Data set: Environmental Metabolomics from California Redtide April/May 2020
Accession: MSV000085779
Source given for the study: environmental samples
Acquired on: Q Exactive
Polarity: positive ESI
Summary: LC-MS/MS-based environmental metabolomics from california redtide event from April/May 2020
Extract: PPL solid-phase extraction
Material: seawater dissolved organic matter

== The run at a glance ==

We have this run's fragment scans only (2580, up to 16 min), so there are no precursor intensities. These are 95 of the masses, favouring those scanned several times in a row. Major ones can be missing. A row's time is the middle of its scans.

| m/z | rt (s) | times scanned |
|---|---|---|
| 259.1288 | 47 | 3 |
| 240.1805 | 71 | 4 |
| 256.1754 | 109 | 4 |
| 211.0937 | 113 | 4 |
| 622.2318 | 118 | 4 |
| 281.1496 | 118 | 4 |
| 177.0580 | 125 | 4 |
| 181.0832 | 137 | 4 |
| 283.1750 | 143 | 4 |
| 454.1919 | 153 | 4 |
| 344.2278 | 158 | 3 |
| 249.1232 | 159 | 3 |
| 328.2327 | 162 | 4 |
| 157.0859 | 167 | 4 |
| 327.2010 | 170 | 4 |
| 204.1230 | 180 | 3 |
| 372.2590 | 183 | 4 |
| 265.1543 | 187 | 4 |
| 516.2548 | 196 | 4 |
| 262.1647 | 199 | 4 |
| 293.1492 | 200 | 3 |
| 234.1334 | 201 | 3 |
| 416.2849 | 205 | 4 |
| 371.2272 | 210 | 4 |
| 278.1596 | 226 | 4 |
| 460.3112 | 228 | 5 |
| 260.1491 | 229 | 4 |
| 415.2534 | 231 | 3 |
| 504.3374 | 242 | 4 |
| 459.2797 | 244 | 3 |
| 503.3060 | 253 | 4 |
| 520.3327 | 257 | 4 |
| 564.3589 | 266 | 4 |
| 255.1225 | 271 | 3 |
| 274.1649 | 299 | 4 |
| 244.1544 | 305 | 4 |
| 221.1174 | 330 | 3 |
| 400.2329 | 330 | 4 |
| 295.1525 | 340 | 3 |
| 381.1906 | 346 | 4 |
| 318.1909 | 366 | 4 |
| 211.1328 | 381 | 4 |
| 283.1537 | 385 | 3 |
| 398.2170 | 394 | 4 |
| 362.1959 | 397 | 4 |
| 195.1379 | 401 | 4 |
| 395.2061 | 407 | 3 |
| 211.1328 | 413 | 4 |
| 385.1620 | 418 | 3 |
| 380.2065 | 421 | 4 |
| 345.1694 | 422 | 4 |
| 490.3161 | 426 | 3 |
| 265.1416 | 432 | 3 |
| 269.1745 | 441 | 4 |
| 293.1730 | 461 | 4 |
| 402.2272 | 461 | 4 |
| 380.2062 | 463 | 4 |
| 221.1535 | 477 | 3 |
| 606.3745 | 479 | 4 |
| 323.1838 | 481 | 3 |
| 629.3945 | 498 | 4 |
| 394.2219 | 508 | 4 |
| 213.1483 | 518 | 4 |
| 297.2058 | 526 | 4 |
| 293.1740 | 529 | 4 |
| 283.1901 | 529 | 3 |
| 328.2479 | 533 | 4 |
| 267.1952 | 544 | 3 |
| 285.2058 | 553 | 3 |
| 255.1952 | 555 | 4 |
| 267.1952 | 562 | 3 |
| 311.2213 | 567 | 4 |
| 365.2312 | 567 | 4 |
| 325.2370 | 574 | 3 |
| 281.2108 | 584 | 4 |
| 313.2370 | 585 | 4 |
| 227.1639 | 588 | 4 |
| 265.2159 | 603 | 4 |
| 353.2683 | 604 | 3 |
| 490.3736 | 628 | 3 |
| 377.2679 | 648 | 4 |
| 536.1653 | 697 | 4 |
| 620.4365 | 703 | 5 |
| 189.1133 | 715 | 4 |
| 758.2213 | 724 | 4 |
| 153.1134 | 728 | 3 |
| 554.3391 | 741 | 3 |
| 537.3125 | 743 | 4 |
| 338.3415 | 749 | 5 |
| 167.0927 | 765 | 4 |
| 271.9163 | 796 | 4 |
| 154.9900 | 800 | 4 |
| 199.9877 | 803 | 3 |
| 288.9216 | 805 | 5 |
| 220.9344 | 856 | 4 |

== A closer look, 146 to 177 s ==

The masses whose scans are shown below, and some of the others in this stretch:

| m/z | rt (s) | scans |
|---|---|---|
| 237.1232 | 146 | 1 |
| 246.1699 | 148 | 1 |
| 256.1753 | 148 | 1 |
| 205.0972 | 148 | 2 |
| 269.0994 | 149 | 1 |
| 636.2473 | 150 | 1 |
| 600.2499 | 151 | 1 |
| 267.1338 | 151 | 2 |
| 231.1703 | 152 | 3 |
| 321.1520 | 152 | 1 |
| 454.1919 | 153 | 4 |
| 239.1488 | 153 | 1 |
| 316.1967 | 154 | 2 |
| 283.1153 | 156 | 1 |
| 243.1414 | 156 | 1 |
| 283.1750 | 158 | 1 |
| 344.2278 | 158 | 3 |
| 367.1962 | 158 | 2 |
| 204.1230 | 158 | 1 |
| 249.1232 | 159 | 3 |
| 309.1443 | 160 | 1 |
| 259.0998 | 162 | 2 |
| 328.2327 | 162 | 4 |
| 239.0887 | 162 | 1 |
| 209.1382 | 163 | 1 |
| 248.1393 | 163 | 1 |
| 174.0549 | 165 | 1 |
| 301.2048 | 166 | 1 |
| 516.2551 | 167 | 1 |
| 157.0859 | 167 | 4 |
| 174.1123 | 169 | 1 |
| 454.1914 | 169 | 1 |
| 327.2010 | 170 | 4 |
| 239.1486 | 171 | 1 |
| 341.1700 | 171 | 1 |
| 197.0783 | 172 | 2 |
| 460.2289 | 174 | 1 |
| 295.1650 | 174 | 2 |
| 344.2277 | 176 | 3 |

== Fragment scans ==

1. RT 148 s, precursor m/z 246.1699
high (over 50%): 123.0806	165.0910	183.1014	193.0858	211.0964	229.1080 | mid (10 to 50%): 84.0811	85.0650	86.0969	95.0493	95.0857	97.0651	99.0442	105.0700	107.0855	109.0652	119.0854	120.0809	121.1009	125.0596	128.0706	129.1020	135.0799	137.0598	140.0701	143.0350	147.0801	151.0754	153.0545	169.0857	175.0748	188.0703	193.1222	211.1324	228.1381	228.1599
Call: Ion formula C12H24NO4+; adduct and structure open.
Assigned peaks: m/z 228.1599 C12H22NO3+; m/z 211.1324 C12H19O3+; m/z 193.1222 C12H17O2+; m/z 183.1014 C10H15O3+; m/z 169.0857 C9H13O3+; m/z 165.0910 C10H13O2+; m/z 151.0754 C9H11O2+; m/z 147.0801 C10H11O+; m/z 125.0596 C7H9O2+; m/z 119.0854 C9H11+; m/z 109.0652 C7H9O+; m/z 107.0855 C8H11+; m/z 105.0700 C8H9+; m/z 99.0442 C5H7O2+; m/z 97.0651 C6H9O+; m/z 95.0857 C7H11+; m/z 95.0493 C6H7O+; m/z 85.0650 C5H9O+

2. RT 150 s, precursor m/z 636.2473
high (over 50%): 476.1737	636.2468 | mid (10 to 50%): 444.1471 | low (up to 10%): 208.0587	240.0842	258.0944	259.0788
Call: Tentative formulas, best first: C31H42NO11S+, score 0.58. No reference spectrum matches.

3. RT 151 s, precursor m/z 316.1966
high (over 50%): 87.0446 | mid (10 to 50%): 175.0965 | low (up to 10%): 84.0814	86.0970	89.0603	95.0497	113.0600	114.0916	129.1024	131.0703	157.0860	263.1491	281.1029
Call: Best ion formula, uncertain: C12H30NO8+.
Assigned peaks: m/z 263.1491 C12H23O6+; m/z 131.0703 C6H11O3+; m/z 87.0446 C4H7O2+

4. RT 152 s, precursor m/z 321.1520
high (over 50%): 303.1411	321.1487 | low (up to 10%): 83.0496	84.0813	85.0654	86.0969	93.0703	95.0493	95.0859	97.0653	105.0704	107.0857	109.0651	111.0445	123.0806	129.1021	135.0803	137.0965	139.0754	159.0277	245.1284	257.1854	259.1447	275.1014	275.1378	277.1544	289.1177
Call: Tentative formulas, best first: C18H25O3S+, score 0.11. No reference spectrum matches.

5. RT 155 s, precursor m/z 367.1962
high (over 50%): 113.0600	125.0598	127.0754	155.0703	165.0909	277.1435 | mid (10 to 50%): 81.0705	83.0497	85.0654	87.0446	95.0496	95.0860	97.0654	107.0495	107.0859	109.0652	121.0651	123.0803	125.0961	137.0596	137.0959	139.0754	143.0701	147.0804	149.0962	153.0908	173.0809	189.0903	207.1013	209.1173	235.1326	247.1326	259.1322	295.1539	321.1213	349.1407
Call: Fragments with one fitting formula: 155.0703 C8H11O3+, 149.0962 C10H13O+, 147.0804 C10H11O+, 127.0754 C7H11O2+, 125.0961 C8H13O+, 125.0598 C7H9O2+, 121.0651 C8H9O+, 113.0600 C6H9O2+, 109.0652 C7H9O+, 107.0859 C8H11+, 107.0495 C7H7O+, 97.0654 C6H9O+, 95.0860 C7H11+, 95.0496 C6H7O+, 87.0446 C4H7O2+, 85.0654 C5H9O+, 83.0497 C5H7O+, 81.0705 C6H9+. No formula scored well. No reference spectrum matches.

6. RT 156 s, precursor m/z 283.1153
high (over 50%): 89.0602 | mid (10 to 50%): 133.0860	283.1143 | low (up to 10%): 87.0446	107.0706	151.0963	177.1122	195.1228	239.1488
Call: Best ion formula, uncertain: C12H20NaO6+.
Assigned peaks: m/z 283.1143 precursor; m/z 177.1122 C8H17O4+; m/z 89.0602 C4H9O2+

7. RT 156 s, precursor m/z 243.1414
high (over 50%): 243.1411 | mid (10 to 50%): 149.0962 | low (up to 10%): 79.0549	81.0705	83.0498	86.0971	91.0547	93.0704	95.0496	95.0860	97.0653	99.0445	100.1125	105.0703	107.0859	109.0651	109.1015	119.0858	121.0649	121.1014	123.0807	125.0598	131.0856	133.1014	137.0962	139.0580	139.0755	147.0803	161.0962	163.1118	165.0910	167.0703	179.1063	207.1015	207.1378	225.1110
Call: Fragments with one fitting formula: 125.0598 C7H9O2+, 109.1015 C8H13+, 109.0651 C7H9O+, 107.0859 C8H11+, 99.0445 C5H7O2+, 97.0653 C6H9O+, 95.0860 C7H11+, 95.0496 C6H7O+, 93.0704 C7H9+, 83.0498 C5H7O+, 81.0705 C6H9+, 79.0549 C6H7+. No formula scored well. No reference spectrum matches.

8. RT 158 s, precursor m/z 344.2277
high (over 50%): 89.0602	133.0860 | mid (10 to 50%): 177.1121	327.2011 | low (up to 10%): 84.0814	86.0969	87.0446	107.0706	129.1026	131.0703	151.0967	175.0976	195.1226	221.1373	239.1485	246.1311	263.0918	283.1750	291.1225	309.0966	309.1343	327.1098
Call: Likely heptaethylene glycol, OCCOCCOCCOCCOCCOCCOCCO (C14H30O8, [M+NH4]+).
Assigned peaks: m/z 327.2011 C14H31O8+; m/z 283.1750 C12H27O7+ from *OCCOCCOCCOCCOCCOCCO; m/z 177.1121 C8H17O4+ from *CCOCCOCCOCCO; m/z 89.0602 C4H9O2+ from *CCOCCO; m/z 87.0446 C4H7O2+
Structure candidates for C14H30O8 [M+NH4]+, most likely first: heptaethylene glycol, OCCOCCOCCOCCOCCOCCOCCO (0.86); none of these (0.14)

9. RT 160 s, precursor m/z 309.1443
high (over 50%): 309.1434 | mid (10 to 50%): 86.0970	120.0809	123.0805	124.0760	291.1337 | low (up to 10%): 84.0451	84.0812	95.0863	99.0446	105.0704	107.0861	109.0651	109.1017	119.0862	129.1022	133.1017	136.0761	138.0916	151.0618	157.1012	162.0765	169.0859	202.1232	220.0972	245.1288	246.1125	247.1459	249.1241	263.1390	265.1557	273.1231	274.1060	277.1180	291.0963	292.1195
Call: Precursor loses NH3 to 292.1195, H2O to 291.1337, 2 H2O to 273.1231, CH2O2 to 263.1390. Tentative formulas, best first: C15H21N2O5+, score 0.94. The first would be C15H20N2O5 as [M+H]+. Under C15H21N2O5+: assigned ions: 292.1195 C15H18NO5+, 277.1180 C14H17N2O4+, 273.1231 C15H17N2O3+, 265.1557 C14H21N2O3+, 263.1390 C14H19N2O3+, 249.1241 C13H17N2O3+, 246.1125 C14H16NO3+, 245.1288 C14H17N2O2+, 220.0972 C12H14NO3+, 202.1232 C13H16NO+, 169.0859 C9H13O3+, 162.0765 C6H12NO4+, 157.1012 C12H13+, 138.0916 C8H12NO+, 136.0761 C8H10NO+, 129.1022 C6H13N2O+, 124.0760 C7H10NO+, 120.0809 C8H10N+, 119.0862 C9H11+, 109.1017 C8H13+, 109.0651 C7H9O+, 107.0861 C8H11+, 105.0704 C8H9+, 99.0446 C5H7O2+, 95.0863 C7H11+, 86.0970 C5H12N+, 84.0812 C5H10N+, 84.0451 C4H6NO+. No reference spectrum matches.

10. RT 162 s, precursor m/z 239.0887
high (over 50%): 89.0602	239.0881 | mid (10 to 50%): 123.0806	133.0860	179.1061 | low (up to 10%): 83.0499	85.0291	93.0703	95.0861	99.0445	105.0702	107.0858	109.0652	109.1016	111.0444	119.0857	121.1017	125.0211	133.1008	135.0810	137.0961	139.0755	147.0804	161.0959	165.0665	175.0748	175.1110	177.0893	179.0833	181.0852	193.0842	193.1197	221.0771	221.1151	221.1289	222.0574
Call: Fragments with one fitting formula: 111.0444 C6H7O2+, 109.1016 C8H13+, 109.0652 C7H9O+, 107.0858 C8H11+, 99.0445 C5H7O2+, 95.0861 C7H11+, 93.0703 C7H9+, 89.0602 C4H9O2+, 85.0291 C4H5O2+, 83.0499 C5H7O+. Commonly read as 89.0602 (polyethylene glycol unit), though other structures fit. Tentative formulas, best first: C10H16NaO5+, score 0.24. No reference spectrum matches.

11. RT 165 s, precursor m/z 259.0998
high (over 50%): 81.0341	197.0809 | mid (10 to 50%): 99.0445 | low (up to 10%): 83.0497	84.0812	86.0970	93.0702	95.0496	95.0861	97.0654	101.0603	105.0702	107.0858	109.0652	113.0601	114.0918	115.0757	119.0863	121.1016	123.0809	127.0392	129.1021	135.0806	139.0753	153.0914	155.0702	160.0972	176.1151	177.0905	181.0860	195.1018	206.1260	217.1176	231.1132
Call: Tentative formulas, best first: C12H19O4S+, score 0.81. The first would be C12H18O4S as [M+H]+. Under C12H19O4S+: assigned product ions: 197.0809 C10H13O4+, 99.0445 C5H7O2+, 81.0341 C5H5O+. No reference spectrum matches.

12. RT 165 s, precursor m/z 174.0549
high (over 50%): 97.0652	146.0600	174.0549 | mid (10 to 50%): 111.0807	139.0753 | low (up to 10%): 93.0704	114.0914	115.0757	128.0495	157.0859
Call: Likely formula C10H7NO2 ([M+H]+, ion C10H8NO2+).

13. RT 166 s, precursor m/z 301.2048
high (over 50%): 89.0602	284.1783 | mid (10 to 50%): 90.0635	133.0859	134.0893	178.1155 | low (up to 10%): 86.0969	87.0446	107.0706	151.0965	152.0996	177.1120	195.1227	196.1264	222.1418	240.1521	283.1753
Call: Best ion formula, uncertain: C12H30NO7+. The selected precursor is its M+1 isotope peak.

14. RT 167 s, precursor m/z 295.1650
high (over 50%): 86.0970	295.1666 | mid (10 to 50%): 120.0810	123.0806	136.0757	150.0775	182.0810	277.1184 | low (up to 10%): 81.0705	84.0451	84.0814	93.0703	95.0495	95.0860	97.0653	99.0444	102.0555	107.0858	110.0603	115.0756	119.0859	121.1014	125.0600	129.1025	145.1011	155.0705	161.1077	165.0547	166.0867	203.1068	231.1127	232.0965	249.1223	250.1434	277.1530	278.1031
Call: Tentatively H-Leu-Tyr-OH, CC(C)CC(N)C(=O)NC(Cc1ccc(O)cc1)C(=O)O or a related isomer (C15H22N2O4, [M+H]+).
Assigned peaks: m/z 295.1666 precursor; m/z 231.1127 C13H15N2O2+; m/z 182.0810 C9H12NO3+; m/z 166.0867 C9H12NO2+; m/z 165.0547 C9H9O3+; m/z 161.1077 C10H13N2+; m/z 155.0705 C8H11O3+; m/z 136.0757 C8H10NO+; m/z 129.1025 C6H13N2O+; m/z 120.0810 C8H10N+; m/z 115.0756 C6H11O2+; m/z 97.0653 C6H9O+; m/z 86.0970 C5H12N+; m/z 84.0814 C5H10N+; m/z 84.0451 C4H6NO+

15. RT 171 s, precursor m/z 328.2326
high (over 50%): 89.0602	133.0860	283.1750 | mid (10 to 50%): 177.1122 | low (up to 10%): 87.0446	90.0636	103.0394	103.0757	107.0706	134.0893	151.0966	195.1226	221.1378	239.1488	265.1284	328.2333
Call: [M+NH4]+ of C14H30O7; best candidate, uncertain: CCOCCOCCOCCOCCOCCOCCO.
Assigned peaks: m/z 328.2333 precursor; m/z 283.1750 C12H27O7+; m/z 239.1488 C10H23O6+; m/z 195.1226 C8H19O5+; m/z 177.1122 C8H17O4+; m/z 103.0394 C4H7O3+; m/z 89.0602 C4H9O2+
Structure candidates for C14H30O7 [M+NH4]+, most likely first: CCOCCOCCOCCOCCOCCOCCO (0.63); none of these (0.37)

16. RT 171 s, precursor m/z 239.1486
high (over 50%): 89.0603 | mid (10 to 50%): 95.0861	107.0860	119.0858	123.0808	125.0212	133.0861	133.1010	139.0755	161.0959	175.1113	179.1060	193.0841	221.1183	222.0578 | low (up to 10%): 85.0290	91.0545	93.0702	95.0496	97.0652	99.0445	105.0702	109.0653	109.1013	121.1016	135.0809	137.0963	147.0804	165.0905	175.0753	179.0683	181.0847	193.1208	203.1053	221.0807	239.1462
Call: Best ion formula, uncertain: C10H23O6+.
Assigned peaks: m/z 139.0755 C8H11O2+; m/z 119.0858 C9H11+; m/z 109.1013 C8H13+; m/z 109.0653 C7H9O+; m/z 107.0860 C8H11+; m/z 105.0702 C8H9+; m/z 99.0445 C5H7O2+; m/z 97.0652 C6H9O+; m/z 95.0861 C7H11+; m/z 95.0496 C6H7O+; m/z 93.0702 C7H9+; m/z 91.0545 C7H7+; m/z 89.0603 C4H9O2+; m/z 85.0290 C4H5O2+
Structure candidates for C10H22O6 [M+H]+, most likely first: pentaethylene glycol, OCCOCCOCCOCCOCCO (0.43); none of these (0.57)

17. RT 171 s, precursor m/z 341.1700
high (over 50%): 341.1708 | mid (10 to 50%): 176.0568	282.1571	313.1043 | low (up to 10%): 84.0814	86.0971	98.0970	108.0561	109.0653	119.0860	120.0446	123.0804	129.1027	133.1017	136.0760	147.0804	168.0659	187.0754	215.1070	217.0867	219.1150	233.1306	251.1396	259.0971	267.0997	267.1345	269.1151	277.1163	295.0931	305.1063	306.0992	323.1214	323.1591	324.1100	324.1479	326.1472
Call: Best ion formula, uncertain: C16H25N2O6+. This ion alone may not settle the call.

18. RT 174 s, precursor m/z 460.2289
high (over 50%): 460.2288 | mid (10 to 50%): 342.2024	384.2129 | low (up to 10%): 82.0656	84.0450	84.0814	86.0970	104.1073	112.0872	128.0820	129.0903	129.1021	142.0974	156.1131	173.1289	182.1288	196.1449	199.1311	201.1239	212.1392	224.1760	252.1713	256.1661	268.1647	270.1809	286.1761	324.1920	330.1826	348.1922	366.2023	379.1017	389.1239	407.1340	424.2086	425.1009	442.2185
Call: Precursor loses 2 H2O to 424.2086. Tentative formulas, best first: C20H34N3O9+, score 0.76. The first would be C20H33N3O9 as [M+H]+. Under C20H34N3O9+: fragments: 442.2185 C20H32N3O8+, 424.2086 C20H30N3O7+, 384.2129 C18H30N3O6+, 366.2023 C18H28N3O5+, 348.1922 C18H26N3O4+, 342.2024 C16H28N3O5+, 330.1826 C18H24N3O3+, 324.1920 C16H26N3O4+, 286.1761 C13H24N3O4+, 270.1809 C13H24N3O3+, 256.1661 C12H22N3O3+, 252.1713 C13H22N3O2+, 224.1760 C12H22N3O+, 212.1392 C10H18N3O2+, 201.1239 C9H17N2O3+, 196.1449 C10H18N3O+, 182.1288 C9H16N3O+, 173.1289 C8H17N2O2+, 156.1131 C7H14N3O+, 142.0974 C6H12N3O+, 129.1021 C6H13N2O+, 128.0820 C5H10N3O+, 112.0872 C5H10N3+, 104.1073 C5H14NO+, 86.0970 C5H12N+, 84.0814 C5H10N+, 84.0450 C4H6NO+, 82.0656 C5H8N+. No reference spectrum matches.

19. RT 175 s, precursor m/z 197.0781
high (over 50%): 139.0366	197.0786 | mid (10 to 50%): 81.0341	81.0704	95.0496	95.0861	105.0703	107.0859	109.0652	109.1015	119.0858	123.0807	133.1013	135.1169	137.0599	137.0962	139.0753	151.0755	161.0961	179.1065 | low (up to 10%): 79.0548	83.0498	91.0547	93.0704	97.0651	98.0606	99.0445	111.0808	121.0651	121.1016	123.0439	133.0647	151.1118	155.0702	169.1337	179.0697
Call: Likely formula C8H14O4 ([M+Na]+, ion C8H14NaO4+).
Assigned peaks: m/z 197.0786 precursor; m/z 155.0702 C8H11O3+; m/z 139.0753 C8H11O2+; m/z 139.0366 C5H8NaO3+; m/z 137.0599 C8H9O2+; m/z 123.0439 C7H7O2+; m/z 121.0651 C8H9O+; m/z 111.0808 C7H11O+; m/z 109.0652 C7H9O+; m/z 105.0703 C8H9+; m/z 99.0445 C5H7O2+; m/z 97.0651 C6H9O+; m/z 95.0861 C7H11+; m/z 95.0496 C6H7O+; m/z 93.0704 C7H9+; m/z 91.0547 C7H7+; m/z 83.0498 C5H7O+; m/z 81.0704 C6H9+; m/z 81.0341 C5H5O+; m/z 79.0548 C6H7+

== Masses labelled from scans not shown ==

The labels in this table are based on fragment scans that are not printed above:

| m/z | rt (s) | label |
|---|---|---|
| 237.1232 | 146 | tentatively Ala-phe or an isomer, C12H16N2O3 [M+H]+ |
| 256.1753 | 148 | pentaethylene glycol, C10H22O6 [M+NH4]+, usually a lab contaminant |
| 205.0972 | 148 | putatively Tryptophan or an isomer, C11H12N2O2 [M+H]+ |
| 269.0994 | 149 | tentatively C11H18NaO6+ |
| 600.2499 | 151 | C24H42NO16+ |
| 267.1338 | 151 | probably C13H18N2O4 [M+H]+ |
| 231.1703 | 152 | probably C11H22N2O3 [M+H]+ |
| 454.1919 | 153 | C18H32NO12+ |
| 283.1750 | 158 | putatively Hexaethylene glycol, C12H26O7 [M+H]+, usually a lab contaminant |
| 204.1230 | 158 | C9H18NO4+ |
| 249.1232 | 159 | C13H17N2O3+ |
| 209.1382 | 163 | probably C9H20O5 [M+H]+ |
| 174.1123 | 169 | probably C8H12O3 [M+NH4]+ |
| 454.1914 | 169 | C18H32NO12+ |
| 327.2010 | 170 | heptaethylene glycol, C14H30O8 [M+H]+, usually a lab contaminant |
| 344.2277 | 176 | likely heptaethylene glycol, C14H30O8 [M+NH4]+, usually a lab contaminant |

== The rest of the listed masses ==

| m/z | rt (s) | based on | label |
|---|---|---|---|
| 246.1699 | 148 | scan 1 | C12H24NO4+ |
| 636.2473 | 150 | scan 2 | unknown |
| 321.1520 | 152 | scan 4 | unknown |
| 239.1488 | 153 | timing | probably [M+H]+ of the molecule that gives 256.1753 (pentaethylene glycol), usually a lab contaminant |
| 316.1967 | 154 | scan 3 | tentatively C12H30NO8+ |
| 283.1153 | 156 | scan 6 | tentatively C12H20NaO6+ |
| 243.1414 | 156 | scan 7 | unknown |
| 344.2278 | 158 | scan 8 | likely heptaethylene glycol, C14H30O8 [M+NH4]+, usually a lab contaminant |
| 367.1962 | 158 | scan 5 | unknown |
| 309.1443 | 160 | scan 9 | unknown |
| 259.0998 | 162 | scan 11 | unknown |
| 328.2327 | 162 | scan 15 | tentatively CCOCCOCCOCCOCCOCCOCCO, C14H30O7 [M+NH4]+, usually a lab contaminant |
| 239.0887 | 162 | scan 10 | unknown |
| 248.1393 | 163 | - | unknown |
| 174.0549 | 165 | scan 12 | probably C10H7NO2 [M+H]+ |
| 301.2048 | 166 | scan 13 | perhaps an isotope peak of C12H30NO7+ |
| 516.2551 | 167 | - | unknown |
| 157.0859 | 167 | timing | probably [M+H]+ of the molecule that gives 174.1123 (C8H12O3) |
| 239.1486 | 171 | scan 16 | tentatively C10H23O6+, in a PEG-type series, so probably a contaminant |
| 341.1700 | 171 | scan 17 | tentatively C16H25N2O6+ |
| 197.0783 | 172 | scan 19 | probably C8H14O4 [M+Na]+ |
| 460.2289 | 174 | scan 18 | unknown |
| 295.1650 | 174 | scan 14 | tentatively H-Leu-Tyr-OH or an isomer, C15H22N2O4 [M+H]+ |

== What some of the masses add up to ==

- At 148 s, 2 masses probably come from one molecule, pentaethylene glycol (C10H22O6), usually a lab contaminant: 256.1753 [M+NH4]+ and 239.1488 [M+H]+.
- At 169 s, 2 masses probably come from one molecule, C8H12O3: 174.1123 [M+NH4]+ and 157.0859 [M+H]+.